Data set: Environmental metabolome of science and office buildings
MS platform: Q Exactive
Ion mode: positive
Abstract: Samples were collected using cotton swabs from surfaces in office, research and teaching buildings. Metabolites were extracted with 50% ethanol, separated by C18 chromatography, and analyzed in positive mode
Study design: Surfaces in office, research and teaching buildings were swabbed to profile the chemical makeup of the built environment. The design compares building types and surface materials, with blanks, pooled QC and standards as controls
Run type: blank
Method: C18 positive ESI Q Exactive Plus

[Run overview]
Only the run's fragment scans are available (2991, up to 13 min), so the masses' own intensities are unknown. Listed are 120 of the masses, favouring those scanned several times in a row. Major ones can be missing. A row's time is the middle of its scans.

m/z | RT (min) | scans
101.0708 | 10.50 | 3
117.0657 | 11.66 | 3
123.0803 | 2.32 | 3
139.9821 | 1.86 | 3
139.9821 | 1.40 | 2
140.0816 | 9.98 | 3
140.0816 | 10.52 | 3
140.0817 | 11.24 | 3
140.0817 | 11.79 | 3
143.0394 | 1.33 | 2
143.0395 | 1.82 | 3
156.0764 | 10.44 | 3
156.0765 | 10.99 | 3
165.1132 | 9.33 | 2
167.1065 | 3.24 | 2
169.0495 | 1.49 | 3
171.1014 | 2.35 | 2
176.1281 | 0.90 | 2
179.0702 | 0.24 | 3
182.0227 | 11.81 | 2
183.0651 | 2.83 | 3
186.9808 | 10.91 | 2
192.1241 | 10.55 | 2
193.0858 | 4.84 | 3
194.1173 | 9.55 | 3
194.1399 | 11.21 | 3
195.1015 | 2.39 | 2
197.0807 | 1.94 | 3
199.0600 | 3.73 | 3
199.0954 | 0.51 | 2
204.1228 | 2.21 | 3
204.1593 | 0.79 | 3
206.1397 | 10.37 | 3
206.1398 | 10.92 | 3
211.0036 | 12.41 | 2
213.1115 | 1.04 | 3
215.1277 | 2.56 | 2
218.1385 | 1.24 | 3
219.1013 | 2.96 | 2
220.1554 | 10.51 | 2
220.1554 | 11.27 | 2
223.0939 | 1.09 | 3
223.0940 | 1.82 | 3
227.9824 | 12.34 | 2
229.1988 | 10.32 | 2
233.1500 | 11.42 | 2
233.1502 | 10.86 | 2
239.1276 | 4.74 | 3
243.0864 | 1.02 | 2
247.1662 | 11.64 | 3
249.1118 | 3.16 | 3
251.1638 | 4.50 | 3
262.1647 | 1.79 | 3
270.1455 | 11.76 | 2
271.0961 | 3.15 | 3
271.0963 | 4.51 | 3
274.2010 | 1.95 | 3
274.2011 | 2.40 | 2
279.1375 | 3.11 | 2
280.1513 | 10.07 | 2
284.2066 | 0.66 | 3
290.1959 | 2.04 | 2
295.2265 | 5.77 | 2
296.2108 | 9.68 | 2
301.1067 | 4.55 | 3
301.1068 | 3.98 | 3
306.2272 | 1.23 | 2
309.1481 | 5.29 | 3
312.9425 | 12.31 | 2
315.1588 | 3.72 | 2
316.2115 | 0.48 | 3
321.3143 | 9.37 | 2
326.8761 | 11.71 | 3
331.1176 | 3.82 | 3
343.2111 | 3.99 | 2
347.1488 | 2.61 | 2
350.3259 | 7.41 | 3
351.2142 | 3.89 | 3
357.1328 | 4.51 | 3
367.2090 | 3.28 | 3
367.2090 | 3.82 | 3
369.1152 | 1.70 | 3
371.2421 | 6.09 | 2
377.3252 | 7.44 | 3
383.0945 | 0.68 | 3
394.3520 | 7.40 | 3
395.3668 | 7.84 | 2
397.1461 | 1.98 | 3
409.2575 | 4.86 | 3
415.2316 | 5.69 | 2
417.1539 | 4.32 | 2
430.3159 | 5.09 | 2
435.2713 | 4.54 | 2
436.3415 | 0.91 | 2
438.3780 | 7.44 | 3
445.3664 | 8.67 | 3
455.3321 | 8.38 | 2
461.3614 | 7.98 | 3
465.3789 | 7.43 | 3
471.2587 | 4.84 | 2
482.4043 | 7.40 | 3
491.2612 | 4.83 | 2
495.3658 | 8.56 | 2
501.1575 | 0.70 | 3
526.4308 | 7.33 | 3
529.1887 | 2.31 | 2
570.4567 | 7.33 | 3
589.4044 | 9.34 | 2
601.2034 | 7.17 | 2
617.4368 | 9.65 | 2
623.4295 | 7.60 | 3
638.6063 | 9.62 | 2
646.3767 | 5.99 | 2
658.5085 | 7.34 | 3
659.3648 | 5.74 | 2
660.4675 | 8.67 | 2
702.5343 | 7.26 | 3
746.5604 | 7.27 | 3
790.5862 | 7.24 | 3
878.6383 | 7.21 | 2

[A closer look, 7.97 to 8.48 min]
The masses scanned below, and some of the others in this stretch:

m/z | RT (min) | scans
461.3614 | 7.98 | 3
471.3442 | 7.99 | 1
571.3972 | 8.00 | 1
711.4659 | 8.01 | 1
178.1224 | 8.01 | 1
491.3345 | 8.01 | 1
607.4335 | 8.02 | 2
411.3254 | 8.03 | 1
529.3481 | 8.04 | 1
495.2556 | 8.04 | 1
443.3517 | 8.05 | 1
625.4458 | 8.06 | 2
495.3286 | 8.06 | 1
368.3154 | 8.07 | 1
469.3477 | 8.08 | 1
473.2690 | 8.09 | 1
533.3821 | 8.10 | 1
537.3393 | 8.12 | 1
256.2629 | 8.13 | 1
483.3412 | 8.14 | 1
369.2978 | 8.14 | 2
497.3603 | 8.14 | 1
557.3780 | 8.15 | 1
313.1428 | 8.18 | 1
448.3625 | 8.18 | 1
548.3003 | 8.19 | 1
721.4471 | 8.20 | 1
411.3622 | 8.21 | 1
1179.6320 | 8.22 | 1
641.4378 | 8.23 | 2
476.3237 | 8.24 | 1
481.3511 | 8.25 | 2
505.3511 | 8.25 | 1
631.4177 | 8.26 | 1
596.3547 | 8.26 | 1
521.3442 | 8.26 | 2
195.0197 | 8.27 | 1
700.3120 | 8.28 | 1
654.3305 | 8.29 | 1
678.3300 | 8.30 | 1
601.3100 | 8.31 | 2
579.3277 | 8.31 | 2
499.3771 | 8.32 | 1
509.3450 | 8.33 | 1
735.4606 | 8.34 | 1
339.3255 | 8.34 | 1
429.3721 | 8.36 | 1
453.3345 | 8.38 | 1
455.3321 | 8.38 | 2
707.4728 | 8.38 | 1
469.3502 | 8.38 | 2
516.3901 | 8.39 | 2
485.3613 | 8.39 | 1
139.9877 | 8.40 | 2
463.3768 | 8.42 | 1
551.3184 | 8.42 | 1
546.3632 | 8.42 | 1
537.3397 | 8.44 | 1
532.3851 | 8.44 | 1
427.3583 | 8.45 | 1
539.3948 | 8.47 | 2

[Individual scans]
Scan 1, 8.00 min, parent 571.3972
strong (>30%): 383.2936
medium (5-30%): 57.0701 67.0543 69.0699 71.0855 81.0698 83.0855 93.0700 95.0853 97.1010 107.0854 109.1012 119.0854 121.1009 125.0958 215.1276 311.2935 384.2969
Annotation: Small ions: 119.0854 C9H11+, 109.1012 C8H13+, 107.0854 C8H11+, 97.1010 C7H13+, 95.0853 C7H11+, 93.0700 C7H9+, 83.0855 C6H11+, 81.0698 C6H9+, 71.0855 C5H11+, 69.0699 C5H9+, 67.0543 C5H7+, 57.0701 C4H9+. Ranked ion formulas (unconfirmed): C35H55O6+ 0.34.

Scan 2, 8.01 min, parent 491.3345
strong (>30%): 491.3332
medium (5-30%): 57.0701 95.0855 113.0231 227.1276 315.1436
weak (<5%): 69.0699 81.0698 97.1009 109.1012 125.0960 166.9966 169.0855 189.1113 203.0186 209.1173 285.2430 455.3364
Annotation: Small ions: 113.0231 C5H5O3+, 109.1012 C8H13+, 97.1009 C7H13+, 95.0855 C7H11+, 81.0698 C6H9+, 69.0699 C5H9+, 57.0701 C4H9+.

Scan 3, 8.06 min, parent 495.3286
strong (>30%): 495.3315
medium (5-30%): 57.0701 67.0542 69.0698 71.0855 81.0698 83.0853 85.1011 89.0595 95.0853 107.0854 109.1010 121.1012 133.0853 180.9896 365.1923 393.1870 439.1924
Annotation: Ion formula probably C26H48NaO7+.
Assigned peaks: m/z 57.0701 C4H9+ | m/z 67.0542 C5H7+ | m/z 69.0698 C5H9+ | m/z 71.0855 C5H11+ | m/z 81.0698 C6H9+ | m/z 83.0853 C6H11+ | m/z 85.1011 C6H13+ | m/z 95.0853 C7H11+ | m/z 107.0854 C8H11+ | m/z 109.1010 C8H13+ | m/z 365.1923 C18H30NaO6+ | m/z 495.3315 C26H48NaO7+ precursor

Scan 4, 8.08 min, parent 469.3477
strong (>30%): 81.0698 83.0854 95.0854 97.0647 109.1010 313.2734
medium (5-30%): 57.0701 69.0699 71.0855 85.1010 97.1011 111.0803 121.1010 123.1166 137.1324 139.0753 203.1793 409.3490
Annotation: Small ions: 139.0753 C8H11O2+, 137.1324 C10H17+, 123.1166 C9H15+, 111.0803 C7H11O+, 109.1010 C8H13+, 97.1011 C7H13+, 97.0647 C6H9O+, 95.0854 C7H11+, 85.1010 C6H13+, 83.0854 C6H11+, 81.0698 C6H9+, 71.0855 C5H11+, 69.0699 C5H9+, 57.0701 C4H9+.

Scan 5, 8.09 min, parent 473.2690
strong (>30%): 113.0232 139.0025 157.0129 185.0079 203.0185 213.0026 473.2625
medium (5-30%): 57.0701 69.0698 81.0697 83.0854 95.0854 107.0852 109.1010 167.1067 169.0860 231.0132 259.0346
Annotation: Small ions: 169.0860 C9H13O3+, 167.1067 C10H15O2+, 157.0129 C6H5O5+, 113.0232 C5H5O3+, 109.1010 C8H13+, 107.0852 C8H11+, 95.0854 C7H11+, 83.0854 C6H11+, 81.0697 C6H9+, 69.0698 C5H9+, 57.0701 C4H9+.

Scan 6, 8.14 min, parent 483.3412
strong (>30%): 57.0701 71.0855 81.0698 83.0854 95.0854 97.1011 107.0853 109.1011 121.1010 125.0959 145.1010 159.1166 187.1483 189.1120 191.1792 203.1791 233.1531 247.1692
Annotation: Ion formula probably C26H47N2O6+. The call may need more than this one scan. Estimated probability 0.62.
Chance of each structure for C26H43NO6 [M+NH4]+: glycohyocholic acid, CC(CCC(=O)NCC(=O)O)C1CCC2C3C(O)C(O)C4CC(O)CCC4(C)C3CCC12C (8%) | CC(CCC(=O)NCC(=O)O)C1CCC2C3(O)CCC4CC(O)CCC4(C)C3CC(O)C12C (4%) | glycocholic acid, CC(CCC(=O)NCC(=O)O)C1CCC2C3C(O)CC4CC(O)CCC4(C)C3CC(O)C12C (3%) | something else (85%)
Assigned peaks: m/z 57.0701 C4H9+ | m/z 71.0855 C5H11+ | m/z 81.0698 C6H9+ | m/z 83.0854 C6H11+ | m/z 95.0854 C7H11+ | m/z 97.1011 C7H13+ | m/z 107.0853 C8H11+ | m/z 109.1011 C8H13+ | m/z 145.1010 C11H13+ | m/z 159.1166 C12H15+ | m/z 187.1483 C14H19+ | m/z 189.1120 C9H17O4+ | m/z 191.1792 C14H23+ | m/z 203.1791 C15H23+ | m/z 233.1531 C15H21O2+ | m/z 247.1692 C16H23O2+

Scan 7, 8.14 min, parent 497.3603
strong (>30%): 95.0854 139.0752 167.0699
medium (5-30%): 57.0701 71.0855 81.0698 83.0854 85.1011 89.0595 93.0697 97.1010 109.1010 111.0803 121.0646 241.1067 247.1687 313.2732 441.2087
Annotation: Small ions: 121.0646 C8H9O+, 111.0803 C7H11O+, 109.1010 C8H13+, 97.1010 C7H13+, 95.0854 C7H11+, 93.0697 C7H9+, 89.0595 C4H9O2+, 85.1011 C6H13+, 83.0854 C6H11+, 81.0698 C6H9+, 71.0855 C5H11+, 57.0701 C4H9+. Ranked ion formulas (unconfirmed): C32H49O4+ 0.25. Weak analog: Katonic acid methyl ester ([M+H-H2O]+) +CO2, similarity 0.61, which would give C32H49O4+.

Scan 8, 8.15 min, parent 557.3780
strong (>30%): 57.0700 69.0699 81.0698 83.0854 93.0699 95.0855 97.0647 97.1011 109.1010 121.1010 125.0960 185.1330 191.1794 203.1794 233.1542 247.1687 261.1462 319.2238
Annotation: Small ions: 109.1010 C8H13+, 97.1011 C7H13+, 97.0647 C6H9O+, 95.0855 C7H11+, 93.0699 C7H9+, 83.0854 C6H11+, 81.0698 C6H9+, 69.0699 C5H9+, 57.0700 C4H9+.

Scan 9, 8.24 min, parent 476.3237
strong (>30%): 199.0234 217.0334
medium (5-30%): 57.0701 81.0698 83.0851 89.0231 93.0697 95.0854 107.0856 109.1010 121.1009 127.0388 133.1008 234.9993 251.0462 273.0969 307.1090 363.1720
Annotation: Small ions: 133.1008 C10H13+, 127.0388 C6H7O3+, 109.1010 C8H13+, 107.0856 C8H11+, 95.0854 C7H11+, 93.0697 C7H9+, 89.0231 C3H5O3+, 83.0851 C6H11+, 81.0698 C6H9+, 57.0701 C4H9+.

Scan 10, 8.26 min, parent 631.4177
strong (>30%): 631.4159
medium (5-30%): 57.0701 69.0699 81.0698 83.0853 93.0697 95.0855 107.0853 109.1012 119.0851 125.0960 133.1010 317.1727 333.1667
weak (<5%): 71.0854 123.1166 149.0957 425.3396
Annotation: Small ions: 149.0957 C10H13O+, 133.1010 C10H13+, 123.1166 C9H15+, 119.0851 C9H11+, 109.1012 C8H13+, 107.0853 C8H11+, 95.0855 C7H11+, 93.0697 C7H9+, 83.0853 C6H11+, 81.0698 C6H9+, 71.0854 C5H11+, 69.0699 C5H9+, 57.0701 C4H9+. Ranked ion formulas (unconfirmed): C35H60NaO8+ 0.32.

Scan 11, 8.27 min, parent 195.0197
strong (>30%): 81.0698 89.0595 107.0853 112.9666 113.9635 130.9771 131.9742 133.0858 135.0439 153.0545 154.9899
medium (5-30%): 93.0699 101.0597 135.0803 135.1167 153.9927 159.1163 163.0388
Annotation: No confident match or formula.

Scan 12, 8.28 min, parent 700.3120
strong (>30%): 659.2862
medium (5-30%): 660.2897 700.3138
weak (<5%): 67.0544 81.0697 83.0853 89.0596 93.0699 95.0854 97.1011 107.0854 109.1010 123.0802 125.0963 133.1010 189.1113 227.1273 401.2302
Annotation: Ranked ion formulas (unconfirmed): C40H46NO10+ 0.22.

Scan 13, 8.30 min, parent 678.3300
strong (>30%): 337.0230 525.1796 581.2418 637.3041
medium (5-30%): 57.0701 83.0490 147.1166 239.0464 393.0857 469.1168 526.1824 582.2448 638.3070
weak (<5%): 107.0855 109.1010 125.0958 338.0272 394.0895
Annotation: Small ions: 147.1166 C11H15+, 83.0490 C5H7O+, 57.0701 C4H9+.

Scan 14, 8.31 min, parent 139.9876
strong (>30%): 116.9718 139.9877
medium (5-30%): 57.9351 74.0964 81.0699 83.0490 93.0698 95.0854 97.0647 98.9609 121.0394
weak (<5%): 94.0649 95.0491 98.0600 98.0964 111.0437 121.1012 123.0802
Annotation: Reads as inorganic or metal-containing ion. A better scan would help confirm this. Estimated probability 0.78.

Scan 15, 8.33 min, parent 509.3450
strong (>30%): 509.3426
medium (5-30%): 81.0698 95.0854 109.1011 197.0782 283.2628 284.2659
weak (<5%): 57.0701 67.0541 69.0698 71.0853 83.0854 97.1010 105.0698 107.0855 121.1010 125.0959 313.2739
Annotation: Likely formula C27H50O7 ([M+Na]+, ion C27H50NaO7+). Estimated probability 0.89.
Assigned peaks: m/z 57.0701 C4H9+ | m/z 67.0541 C5H7+ | m/z 69.0698 C5H9+ | m/z 71.0853 C5H11+ | m/z 81.0698 C6H9+ | m/z 83.0854 C6H11+ | m/z 95.0854 C7H11+ | m/z 97.1010 C7H13+ | m/z 105.0698 C8H9+ | m/z 107.0855 C8H11+ | m/z 109.1011 C8H13+ | m/z 197.0782 C8H14NaO4+ | m/z 283.2628 C18H35O2+ | m/z 313.2739 C19H37O3+ | m/z 509.3426 C27H50NaO7+ precursor

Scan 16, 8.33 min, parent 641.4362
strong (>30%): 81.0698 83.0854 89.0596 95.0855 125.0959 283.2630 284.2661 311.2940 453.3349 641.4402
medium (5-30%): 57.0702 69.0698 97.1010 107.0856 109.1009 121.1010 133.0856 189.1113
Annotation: Ranked ion formulas (unconfirmed): C34H61N2O9+ 0.85. The first would be C34H60N2O9 as [M+H]+. Under C34H61N2O9+: assigned ions: 311.2940 C20H39O2+, 283.2630 C18H35O2+, 189.1113 C9H17O4+, 109.1009 C8H13+, 107.0856 C8H11+, 97.1010 C7H13+, 95.0855 C7H11+, 83.0854 C6H11+, 81.0698 C6H9+, 69.0698 C5H9+, 57.0702 C4H9+.

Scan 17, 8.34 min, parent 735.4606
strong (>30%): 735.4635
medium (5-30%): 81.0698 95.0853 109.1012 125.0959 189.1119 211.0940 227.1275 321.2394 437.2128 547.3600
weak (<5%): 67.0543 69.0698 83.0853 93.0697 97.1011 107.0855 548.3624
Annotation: Small ions: 109.1012 C8H13+, 107.0855 C8H11+, 97.1011 C7H13+, 95.0853 C7H11+, 93.0697 C7H9+, 83.0853 C6H11+, 81.0698 C6H9+, 69.0698 C5H9+, 67.0543 C5H7+.

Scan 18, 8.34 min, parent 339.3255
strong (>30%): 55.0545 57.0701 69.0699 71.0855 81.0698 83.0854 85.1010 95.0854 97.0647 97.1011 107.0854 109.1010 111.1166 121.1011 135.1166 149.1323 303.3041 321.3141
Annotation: Likely formula C22H44O3 ([M+H-H2O]+, ion C22H43O2+). Estimated probability 0.83. Class: Fatty Acyls.
Assigned peaks: m/z 55.0545 C4H7+ | m/z 57.0701 C4H9+ | m/z 69.0699 C5H9+ | m/z 71.0855 C5H11+ | m/z 81.0698 C6H9+ | m/z 83.0854 C6H11+ | m/z 85.1010 C6H13+ | m/z 95.0854 C7H11+ | m/z 97.0647 C6H9O+ | m/z 97.1011 C7H13+ | m/z 107.0854 C8H11+ | m/z 109.1010 C8H13+ | m/z 111.1166 C8H15+ | m/z 135.1166 C10H15+ | m/z 149.1323 C11H17+ | m/z 303.3041 C22H39+ | m/z 321.3141 C22H41O+

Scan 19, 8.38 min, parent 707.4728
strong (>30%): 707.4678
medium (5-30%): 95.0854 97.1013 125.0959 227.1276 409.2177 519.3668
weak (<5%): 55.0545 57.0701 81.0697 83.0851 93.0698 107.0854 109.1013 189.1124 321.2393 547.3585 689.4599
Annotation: Small ions: 109.1013 C8H13+, 107.0854 C8H11+, 97.1013 C7H13+, 95.0854 C7H11+, 93.0698 C7H9+, 83.0851 C6H11+, 81.0697 C6H9+, 57.0701 C4H9+, 55.0545 C4H7+.

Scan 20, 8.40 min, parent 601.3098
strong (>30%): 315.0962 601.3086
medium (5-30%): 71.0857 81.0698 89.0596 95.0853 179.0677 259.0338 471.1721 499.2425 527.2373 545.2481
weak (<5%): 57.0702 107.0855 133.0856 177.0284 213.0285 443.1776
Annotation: Likely formula C28H51O10P ([M+Na]+, ion C28H51NaO10P+). This ion alone may not settle the call. Estimated probability 0.80.
Assigned peaks: m/z 57.0702 C4H9+ | m/z 71.0857 C5H11+ | m/z 81.0698 C6H9+ | m/z 89.0596 C4H9O2+ | m/z 95.0853 C7H11+ | m/z 107.0855 C8H11+ | m/z 133.0856 C6H13O3+ | m/z 177.0284 C4H11NaO4P+ | m/z 179.0677 C8H12NaO3+ | m/z 213.0285 C7H11NaO4P+ | m/z 259.0338 C8H13NaO6P+ | m/z 315.0962 C12H21NaO6P+ | m/z 499.2425 C23H41NaO8P+ | m/z 527.2373 C24H41NaO9P+ | m/z 545.2481 C24H43NaO10P+ | m/z 601.3086 C28H51NaO10P+ precursor

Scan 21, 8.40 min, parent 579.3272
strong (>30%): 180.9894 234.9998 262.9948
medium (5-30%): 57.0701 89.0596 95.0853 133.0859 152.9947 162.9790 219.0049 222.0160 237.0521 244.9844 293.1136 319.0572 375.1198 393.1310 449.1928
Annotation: Appears at about the same time as scan 20, and together they fit one molecule, C28H51O10P, as [M+Na]+ there and [M+H]+ here. The ion is then C28H52O10P+.
Chance of each structure for C28H51O10P [M+H]+: CCCCOC(=O)CC(C(=O)OCCCC)P(=O)(OCCCC)C(CC(=O)OCCCC)C(=O)OCCCC (in silico) (18%) | something else (82%)
Assigned peaks: m/z 57.0701 C4H9+ | m/z 89.0596 C4H9O2+ | m/z 95.0853 C7H11+ | m/z 133.0859 C6H13O3+ | m/z 152.9947 C3H6O5P+ | m/z 162.9790 C4H4O5P+ | m/z 180.9894 C4H6O6P+ | m/z 219.0049 C7H8O6P+ | m/z 222.0160 C10H6O6+• | m/z 234.9998 C7H8O7P+ | m/z 237.0521 C8H14O6P+ | m/z 244.9844 C8H6O7P+ | m/z 262.9948 C8H8O8P+ | m/z 293.1136 C12H22O6P+ | m/z 393.1310 C16H26O9P+ | m/z 449.1928 C20H34O9P+

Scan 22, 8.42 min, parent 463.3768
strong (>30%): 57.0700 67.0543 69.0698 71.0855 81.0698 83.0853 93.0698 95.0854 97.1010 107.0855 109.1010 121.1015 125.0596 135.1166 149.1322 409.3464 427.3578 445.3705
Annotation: Ion formula probably C29H51O4+. Estimated probability 0.76.
Assigned peaks: m/z 57.0700 C4H9+ | m/z 67.0543 C5H7+ | m/z 69.0698 C5H9+ | m/z 71.0855 C5H11+ | m/z 81.0698 C6H9+ | m/z 83.0853 C6H11+ | m/z 93.0698 C7H9+ | m/z 95.0854 C7H11+ | m/z 97.1010 C7H13+ | m/z 107.0855 C8H11+ | m/z 109.1010 C8H13+ | m/z 125.0596 C7H9O2+ | m/z 135.1166 C10H15+ | m/z 149.1322 C11H17+ | m/z 409.3464 C29H45O+ | m/z 427.3578 C29H47O2+

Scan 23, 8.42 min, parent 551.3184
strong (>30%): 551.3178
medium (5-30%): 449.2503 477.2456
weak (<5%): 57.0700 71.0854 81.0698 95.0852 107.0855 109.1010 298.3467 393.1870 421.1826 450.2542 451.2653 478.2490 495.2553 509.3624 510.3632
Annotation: Ion formula probably C28H48NaO9+. Estimated probability 0.64.
Assigned peaks: m/z 57.0700 C4H9+ | m/z 71.0854 C5H11+ | m/z 81.0698 C6H9+ | m/z 95.0852 C7H11+ | m/z 107.0855 C8H11+ | m/z 109.1010 C8H13+ | m/z 393.1870 C19H30NaO7+ | m/z 421.1826 C20H30NaO8+ | m/z 449.2503 C23H38NaO7+ | m/z 451.2653 C23H40NaO7+ | m/z 477.2456 C24H38NaO8+ | m/z 495.2553 C24H40NaO9+ | m/z 551.3178 C28H48NaO9+ precursor

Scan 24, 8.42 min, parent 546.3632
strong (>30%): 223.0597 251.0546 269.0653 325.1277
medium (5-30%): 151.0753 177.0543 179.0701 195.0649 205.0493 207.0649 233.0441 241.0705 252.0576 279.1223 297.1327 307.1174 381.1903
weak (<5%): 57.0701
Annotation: Likely formula C28H48O9 ([M+NH4]+, ion C28H52NO9+). Estimated probability 0.88.
Assigned peaks: m/z 57.0701 C4H9+ | m/z 151.0753 C9H11O2+ | m/z 177.0543 C10H9O3+ | m/z 179.0701 C10H11O3+ | m/z 195.0649 C10H11O4+ | m/z 205.0493 C11H9O4+ | m/z 207.0649 C11H11O4+ | m/z 223.0597 C11H11O5+ | m/z 233.0441 C12H9O5+ | m/z 241.0705 C11H13O6+ | m/z 251.0546 C12H11O6+ | m/z 269.0653 C12H13O7+ | m/z 279.1223 C15H19O5+ | m/z 297.1327 C15H21O6+

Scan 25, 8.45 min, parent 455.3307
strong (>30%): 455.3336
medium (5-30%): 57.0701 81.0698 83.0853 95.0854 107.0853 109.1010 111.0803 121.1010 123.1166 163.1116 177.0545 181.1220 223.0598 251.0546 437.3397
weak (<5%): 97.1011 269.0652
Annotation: Small ions: 163.1116 C11H15O+, 123.1166 C9H15+, 111.0803 C7H11O+, 109.1010 C8H13+, 107.0853 C8H11+, 97.1011 C7H13+, 95.0854 C7H11+, 83.0853 C6H11+, 81.0698 C6H9+, 57.0701 C4H9+.

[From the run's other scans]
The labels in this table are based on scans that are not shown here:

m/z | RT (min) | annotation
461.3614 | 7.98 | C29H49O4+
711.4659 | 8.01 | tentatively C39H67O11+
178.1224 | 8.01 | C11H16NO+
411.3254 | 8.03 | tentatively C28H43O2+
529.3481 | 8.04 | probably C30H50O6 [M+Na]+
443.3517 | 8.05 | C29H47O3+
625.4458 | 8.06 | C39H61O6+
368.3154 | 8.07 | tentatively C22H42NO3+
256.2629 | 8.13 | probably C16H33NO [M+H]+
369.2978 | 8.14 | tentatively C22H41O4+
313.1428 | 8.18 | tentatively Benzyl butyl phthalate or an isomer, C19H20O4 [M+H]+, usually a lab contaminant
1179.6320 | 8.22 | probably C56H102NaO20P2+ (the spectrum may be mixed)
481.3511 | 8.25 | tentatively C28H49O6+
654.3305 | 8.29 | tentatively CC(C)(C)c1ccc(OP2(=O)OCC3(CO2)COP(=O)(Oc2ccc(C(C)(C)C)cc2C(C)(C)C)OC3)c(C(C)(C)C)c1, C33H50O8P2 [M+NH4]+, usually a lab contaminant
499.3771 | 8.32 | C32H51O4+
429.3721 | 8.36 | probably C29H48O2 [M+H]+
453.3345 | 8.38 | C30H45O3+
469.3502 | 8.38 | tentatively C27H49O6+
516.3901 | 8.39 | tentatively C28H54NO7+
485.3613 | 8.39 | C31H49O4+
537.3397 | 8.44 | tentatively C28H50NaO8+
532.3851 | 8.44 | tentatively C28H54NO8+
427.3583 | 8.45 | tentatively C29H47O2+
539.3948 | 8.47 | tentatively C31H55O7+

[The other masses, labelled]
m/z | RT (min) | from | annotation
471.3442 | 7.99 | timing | probably [M+H-2H2O]+ of the molecule that gives 529.3481 (C30H50O6)
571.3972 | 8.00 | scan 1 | unassigned
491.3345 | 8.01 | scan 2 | unassigned
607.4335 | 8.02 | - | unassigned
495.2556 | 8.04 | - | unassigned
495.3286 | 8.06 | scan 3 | tentatively C26H48NaO7+
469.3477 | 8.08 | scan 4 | unassigned
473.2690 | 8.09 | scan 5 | unassigned
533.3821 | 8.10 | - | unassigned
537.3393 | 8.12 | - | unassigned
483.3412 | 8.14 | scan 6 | tentatively C26H47N2O6+
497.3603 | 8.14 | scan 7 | unassigned
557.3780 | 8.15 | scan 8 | unassigned
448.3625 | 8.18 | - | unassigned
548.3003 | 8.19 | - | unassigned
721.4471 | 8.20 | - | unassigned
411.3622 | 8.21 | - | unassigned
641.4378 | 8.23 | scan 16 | unassigned
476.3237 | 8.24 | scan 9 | unassigned
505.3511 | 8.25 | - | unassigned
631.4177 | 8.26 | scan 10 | unassigned
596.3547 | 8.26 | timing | probably [M+NH4]+ of the molecule that gives 579.3277 (C28H51O10P)
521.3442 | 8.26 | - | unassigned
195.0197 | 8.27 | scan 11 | unassigned
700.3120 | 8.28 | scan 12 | unassigned
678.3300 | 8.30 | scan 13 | unassigned
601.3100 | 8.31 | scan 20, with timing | probably [M+Na]+ of the molecule that gives 579.3277 (C28H51O10P)
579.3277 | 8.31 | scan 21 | probably C28H51O10P [M+H]+
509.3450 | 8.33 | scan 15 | probably C27H50O7 [M+Na]+
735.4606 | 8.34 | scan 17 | unassigned
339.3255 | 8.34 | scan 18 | probably C22H44O3 [M+H-H2O]+
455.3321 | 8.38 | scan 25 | unassigned
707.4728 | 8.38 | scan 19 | unassigned
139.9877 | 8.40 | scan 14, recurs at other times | probably an inorganic or metal-containing ion (perhaps background, or a peak's tail)
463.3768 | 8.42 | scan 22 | tentatively C29H51O4+
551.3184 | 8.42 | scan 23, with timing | probably [M+Na]+ of the molecule that gives 546.3632 (C28H48O9)
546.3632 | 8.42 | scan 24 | probably C28H48O9 [M+NH4]+

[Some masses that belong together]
- At 8.04 min, 2 masses probably come from one molecule, C30H50O6: 529.3481 [M+Na]+ and 471.3442 [M+H-2H2O]+.
- At 8.31 min, 3 masses probably come from one molecule, C28H51O10P: 579.3277 [M+H]+, 601.3100 [M+Na]+ and 596.3547 [M+NH4]+.
- At 8.42 min, 2 masses probably come from one molecule, C28H48O9: 546.3632 [M+NH4]+ and 551.3184 [M+Na]+.